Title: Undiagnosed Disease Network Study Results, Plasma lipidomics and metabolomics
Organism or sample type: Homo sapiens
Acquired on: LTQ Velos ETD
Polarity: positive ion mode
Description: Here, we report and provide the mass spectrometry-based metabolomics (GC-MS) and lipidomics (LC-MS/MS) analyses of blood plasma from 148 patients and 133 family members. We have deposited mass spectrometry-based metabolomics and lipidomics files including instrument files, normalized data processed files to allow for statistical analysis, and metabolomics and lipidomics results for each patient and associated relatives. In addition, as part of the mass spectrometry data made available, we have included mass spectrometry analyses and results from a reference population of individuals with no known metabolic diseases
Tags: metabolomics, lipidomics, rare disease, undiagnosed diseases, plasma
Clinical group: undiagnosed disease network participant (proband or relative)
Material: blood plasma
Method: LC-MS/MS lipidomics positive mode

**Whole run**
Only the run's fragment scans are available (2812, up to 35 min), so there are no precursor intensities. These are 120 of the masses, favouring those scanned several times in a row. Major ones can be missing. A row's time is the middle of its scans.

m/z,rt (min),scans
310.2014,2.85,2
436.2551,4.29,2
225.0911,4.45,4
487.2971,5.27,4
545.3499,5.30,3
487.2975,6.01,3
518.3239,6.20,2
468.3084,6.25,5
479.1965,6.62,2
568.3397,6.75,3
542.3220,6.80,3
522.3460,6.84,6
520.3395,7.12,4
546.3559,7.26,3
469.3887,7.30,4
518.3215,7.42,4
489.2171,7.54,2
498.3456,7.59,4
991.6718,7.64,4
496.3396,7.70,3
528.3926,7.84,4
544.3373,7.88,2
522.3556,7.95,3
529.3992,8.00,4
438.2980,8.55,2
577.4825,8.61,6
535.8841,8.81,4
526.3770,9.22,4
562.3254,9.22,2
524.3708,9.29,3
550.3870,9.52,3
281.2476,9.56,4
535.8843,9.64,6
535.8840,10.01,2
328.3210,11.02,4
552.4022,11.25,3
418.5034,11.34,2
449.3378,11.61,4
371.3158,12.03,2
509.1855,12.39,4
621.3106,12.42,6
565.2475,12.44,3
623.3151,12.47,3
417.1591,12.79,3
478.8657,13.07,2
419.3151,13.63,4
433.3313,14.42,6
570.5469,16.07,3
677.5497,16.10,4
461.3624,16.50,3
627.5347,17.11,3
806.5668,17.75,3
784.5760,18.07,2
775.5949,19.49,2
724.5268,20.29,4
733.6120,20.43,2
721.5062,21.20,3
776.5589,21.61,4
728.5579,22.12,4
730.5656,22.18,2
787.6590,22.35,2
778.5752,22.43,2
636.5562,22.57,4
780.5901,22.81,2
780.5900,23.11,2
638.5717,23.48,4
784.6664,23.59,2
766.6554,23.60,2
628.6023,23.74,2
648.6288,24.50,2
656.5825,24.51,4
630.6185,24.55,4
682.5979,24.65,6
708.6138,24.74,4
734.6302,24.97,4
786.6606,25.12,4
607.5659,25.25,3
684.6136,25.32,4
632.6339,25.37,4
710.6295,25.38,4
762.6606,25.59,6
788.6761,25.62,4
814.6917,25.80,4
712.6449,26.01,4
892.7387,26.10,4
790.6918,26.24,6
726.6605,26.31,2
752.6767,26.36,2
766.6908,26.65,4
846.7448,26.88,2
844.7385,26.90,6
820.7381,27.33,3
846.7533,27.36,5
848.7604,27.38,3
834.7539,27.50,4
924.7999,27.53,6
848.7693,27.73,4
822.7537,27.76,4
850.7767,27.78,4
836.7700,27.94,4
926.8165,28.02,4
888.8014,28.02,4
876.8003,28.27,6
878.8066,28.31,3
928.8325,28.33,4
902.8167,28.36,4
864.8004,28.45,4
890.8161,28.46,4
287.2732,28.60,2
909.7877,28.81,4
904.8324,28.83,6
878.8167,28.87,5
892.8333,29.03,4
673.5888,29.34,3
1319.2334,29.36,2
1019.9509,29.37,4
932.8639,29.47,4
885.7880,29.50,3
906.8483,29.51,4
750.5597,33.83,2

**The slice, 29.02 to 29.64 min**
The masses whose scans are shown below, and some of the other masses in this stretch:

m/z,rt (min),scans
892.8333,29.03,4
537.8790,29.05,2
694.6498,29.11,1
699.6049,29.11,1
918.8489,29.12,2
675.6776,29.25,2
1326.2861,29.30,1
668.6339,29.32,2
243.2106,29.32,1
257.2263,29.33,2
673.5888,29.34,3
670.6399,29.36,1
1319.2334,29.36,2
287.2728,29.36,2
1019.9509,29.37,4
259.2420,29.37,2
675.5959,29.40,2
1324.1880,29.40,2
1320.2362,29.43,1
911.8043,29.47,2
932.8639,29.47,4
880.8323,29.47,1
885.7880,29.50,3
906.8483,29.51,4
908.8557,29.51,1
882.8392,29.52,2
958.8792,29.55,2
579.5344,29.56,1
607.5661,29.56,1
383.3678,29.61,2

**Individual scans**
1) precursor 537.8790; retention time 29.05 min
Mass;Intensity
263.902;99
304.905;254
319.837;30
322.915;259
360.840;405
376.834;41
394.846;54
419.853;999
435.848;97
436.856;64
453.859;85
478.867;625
Reads as inorganic or metal-containing ion. (p = 0.80)

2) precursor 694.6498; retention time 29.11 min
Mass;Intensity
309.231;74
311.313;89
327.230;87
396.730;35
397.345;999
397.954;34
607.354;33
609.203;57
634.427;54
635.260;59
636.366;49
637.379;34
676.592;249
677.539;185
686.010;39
Tentative composition C47H84NO2+. (p = 0.56).
Chance of each structure for C47H80O2 [M+NH4]+:
- CCC=CCC=CCC=CCCCCCCCC(=O)OC1CCC2(C)C(CCC3C2CCC2(C)C(C(C)CCC(CC)C(C)C)CCC32)C1 (0.34)
- CCCCCCCCCC=CCCCCCCCC(=O)OC1CCC2(C)C(=CCC3C2CCC2(C)C(C(C)C=CC(C)C(C)C)CCC32)C1 (0.06)
- none of these (0.60)

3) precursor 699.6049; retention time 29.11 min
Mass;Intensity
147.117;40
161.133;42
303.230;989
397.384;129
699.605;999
[M+Na]+ of C47H80O2; probably SE 29:1/18:2, CCCCCC=CCC=CCCCCCCCC(=O)OC1CCC2(C)C(=CCC3C2CCC2(C)C(C(C)CCC(CC)C(C)C)CCC32)C1 or a near isomer. (p = 0.80) Likely class: Steroids and steroid derivatives.

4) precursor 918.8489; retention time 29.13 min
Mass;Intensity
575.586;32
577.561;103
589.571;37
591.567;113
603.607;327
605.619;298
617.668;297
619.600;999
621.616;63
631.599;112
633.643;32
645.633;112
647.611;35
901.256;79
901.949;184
Assigned product ions: 621.616 C41H81O3+, 603.607 C41H79O2+. Tentative composition C58H112NO6+.

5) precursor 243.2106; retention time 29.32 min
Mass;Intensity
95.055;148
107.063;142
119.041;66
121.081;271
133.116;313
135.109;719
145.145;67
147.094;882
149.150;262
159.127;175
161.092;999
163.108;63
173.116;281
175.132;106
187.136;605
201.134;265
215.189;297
Composition C18H27+; not identified further. A better scan would help confirm this. Much of the strong signal is not assigned to this ion.

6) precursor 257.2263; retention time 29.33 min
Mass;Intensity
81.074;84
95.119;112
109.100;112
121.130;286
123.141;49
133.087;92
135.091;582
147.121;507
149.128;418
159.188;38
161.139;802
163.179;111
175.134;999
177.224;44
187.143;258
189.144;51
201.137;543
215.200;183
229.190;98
Composition C19H29+; not identified further. A better scan would help confirm this. Much of the strong signal is not assigned to this ion.

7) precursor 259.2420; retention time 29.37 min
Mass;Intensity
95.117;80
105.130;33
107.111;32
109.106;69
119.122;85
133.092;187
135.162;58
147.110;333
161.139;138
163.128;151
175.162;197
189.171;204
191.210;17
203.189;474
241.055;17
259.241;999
Composition C19H31+; not identified further. A better scan would help confirm this. Much of the strong signal is not assigned to this ion.

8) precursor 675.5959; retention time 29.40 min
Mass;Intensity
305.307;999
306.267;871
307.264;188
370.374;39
Tentative composition C45H78NaO2+. What was isolated is the M+2 isotope of that ion.

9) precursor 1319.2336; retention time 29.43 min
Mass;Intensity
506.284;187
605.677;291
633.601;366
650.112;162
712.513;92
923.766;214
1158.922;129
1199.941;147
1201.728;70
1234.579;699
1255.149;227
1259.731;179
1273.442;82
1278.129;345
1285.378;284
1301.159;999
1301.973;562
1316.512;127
Tentative composition C90H160NO4+. Another ion of the same compound would help confirm this.

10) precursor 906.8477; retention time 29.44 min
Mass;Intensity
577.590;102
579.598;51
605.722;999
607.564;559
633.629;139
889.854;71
Fragment formulas: 607.564 C39H75O4+, 577.590 C39H77O2+. Tentative composition C57H112NO6+.

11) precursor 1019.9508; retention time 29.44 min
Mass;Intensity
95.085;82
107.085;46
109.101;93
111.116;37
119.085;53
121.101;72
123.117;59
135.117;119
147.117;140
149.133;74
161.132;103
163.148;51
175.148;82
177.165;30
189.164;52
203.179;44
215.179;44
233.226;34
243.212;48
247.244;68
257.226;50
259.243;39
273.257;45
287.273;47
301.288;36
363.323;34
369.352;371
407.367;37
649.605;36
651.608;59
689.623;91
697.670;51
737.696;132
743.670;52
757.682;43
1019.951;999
C72H123O2+; most likely C72H122O2 as [M+H]+. No structure assigned. A better scan would help confirm this. (p = 0.71).
Chance of each structure for C72H122O2 [M+H]+:
- CC(C)CCCC(C)C1CCC2C3CC=C4CC(CCCCCCCCC=CCCCCCCCC(=O)OC5CCC6(C)C(=CCC7C6CCC6(C)C(C(C)CCCC(C)C)CCC76)C5)CCC4(C)C3CCC12C (0.25)
- none of these (0.75)

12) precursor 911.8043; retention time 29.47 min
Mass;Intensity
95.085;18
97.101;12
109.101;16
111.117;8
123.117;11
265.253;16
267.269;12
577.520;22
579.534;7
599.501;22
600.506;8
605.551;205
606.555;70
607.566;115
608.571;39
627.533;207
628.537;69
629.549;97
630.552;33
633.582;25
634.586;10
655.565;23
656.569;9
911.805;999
C57H108NaO6+; most likely C57H108O6 as [M+Na]+. No structure assigned. (p = 0.87) Likely class: Glycerolipids.

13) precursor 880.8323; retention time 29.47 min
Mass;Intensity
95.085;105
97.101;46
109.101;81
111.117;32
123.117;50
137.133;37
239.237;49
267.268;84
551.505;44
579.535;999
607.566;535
triacylglycerol; TG 52:0; C55H106O6; [M+NH4]+.

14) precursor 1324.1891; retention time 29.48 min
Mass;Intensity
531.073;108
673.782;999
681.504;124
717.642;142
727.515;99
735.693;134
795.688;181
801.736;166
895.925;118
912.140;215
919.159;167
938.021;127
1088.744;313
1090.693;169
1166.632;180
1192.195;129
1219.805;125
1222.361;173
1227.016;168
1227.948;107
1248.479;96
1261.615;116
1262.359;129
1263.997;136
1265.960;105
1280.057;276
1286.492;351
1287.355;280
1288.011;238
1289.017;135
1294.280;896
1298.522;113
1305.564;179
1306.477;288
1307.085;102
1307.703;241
Composition C90H156NaO4+; not identified further. Another ion of the same compound would help confirm this.

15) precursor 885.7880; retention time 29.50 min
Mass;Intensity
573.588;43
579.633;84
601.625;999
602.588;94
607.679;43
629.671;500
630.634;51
Appears at about the same time as scan 13, and the two masses fit one molecule, C55H106O6, as [M+NH4]+ there and [M+Na]+ here. That would make the ion C55H106NaO6+.

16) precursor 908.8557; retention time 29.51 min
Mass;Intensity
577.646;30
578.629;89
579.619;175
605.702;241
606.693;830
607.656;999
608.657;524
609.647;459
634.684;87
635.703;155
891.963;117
Tentative composition C57H112NO6+. What was isolated is the M+2 isotope of that ion.

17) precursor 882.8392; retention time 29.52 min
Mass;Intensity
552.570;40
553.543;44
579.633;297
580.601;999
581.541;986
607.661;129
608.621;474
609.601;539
Tentative composition C55H110NO6+. What was isolated is the M+2 isotope of that ion.

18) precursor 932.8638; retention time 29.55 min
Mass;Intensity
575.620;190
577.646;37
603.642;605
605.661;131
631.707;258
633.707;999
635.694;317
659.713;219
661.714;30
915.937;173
Tentative composition C59H114NO6+.

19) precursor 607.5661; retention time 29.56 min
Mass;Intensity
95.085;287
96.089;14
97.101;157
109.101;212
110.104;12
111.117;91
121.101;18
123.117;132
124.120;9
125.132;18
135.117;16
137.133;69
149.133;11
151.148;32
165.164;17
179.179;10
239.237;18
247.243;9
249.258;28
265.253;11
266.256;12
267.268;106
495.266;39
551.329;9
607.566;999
Composition C39H75O4+; not identified further. (p = 1.00)

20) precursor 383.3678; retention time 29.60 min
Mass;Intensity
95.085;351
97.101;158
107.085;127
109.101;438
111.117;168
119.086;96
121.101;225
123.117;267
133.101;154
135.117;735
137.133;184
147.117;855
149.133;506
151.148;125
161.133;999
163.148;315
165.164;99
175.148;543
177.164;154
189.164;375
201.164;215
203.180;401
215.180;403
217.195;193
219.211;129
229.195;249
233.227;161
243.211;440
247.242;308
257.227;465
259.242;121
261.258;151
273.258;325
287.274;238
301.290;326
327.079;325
Candidate ion formulas, none certain: C28H47+ 0.74. Under C28H47+: peaks explained: 257.227 C19H29+, 175.148 C13H19+, 161.133 C12H17+, 149.133 C11H17+, 147.117 C11H15+, 135.117 C10H15+.

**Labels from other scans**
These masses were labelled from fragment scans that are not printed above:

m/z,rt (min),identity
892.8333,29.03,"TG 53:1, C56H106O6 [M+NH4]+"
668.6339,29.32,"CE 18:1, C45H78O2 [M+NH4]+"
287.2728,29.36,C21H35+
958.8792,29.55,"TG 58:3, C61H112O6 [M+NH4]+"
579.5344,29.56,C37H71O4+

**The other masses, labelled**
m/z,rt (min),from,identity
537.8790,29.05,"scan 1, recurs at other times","probably an inorganic or metal-containing ion (perhaps background, or a peak's tail)"
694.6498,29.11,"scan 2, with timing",probably [M+NH4]+ of the molecule that gives 699.6049 (likely SE 29:1/18:2 or an isomer)
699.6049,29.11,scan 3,"likely SE 29:1/18:2 or an isomer, C47H80O2 [M+Na]+"
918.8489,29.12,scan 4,tentatively C58H112NO6+
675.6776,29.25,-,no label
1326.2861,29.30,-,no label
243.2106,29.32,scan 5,probably C18H27+ (the spectrum may be mixed)
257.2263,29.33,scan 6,probably C19H29+ (the spectrum may be mixed)
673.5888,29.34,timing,probably [M+Na]+ of the molecule that gives 668.6339 (CE 18:1)
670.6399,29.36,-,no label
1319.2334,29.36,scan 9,tentatively C90H160NO4+
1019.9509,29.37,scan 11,probably C72H122O2 [M+H]+
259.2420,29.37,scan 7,probably C19H31+ (the spectrum may be mixed)
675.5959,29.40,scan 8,perhaps an isotope peak of C45H78NaO2+
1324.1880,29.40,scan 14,probably C90H156NaO4+
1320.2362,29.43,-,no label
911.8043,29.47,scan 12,probably C57H108O6 [M+Na]+
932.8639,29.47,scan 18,tentatively C59H114NO6+
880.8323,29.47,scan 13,"TG 52:0, C55H106O6 [M+NH4]+"
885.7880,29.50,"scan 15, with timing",probably [M+Na]+ of the molecule that gives 880.8323 (TG 52:0)
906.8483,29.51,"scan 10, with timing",probably [M+NH4]+ of the molecule that gives 911.8043 (C57H108O6)
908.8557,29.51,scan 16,perhaps an isotope peak of C57H112NO6+
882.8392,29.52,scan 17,perhaps an isotope peak of C55H110NO6+
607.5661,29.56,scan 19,C39H75O4+
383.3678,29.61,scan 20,no label

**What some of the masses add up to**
- At 29.11 min, 2 masses probably come from one molecule, likely SE 29:1/18:2 or an isomer (C47H80O2): 699.6049 [M+Na]+ and 694.6498 [M+NH4]+.
- At 29.32 min, 2 masses probably come from one molecule, CE 18:1 (C45H78O2): 668.6339 [M+NH4]+ and 673.5888 [M+Na]+.
- At 29.47 min, 2 masses probably come from one molecule, C57H108O6: 911.8043 [M+Na]+ and 906.8483 [M+NH4]+.
- At 29.47 min, 2 masses probably come from one molecule, TG 52:0 (C55H106O6): 880.8323 [M+NH4]+ and 885.7880 [M+Na]+.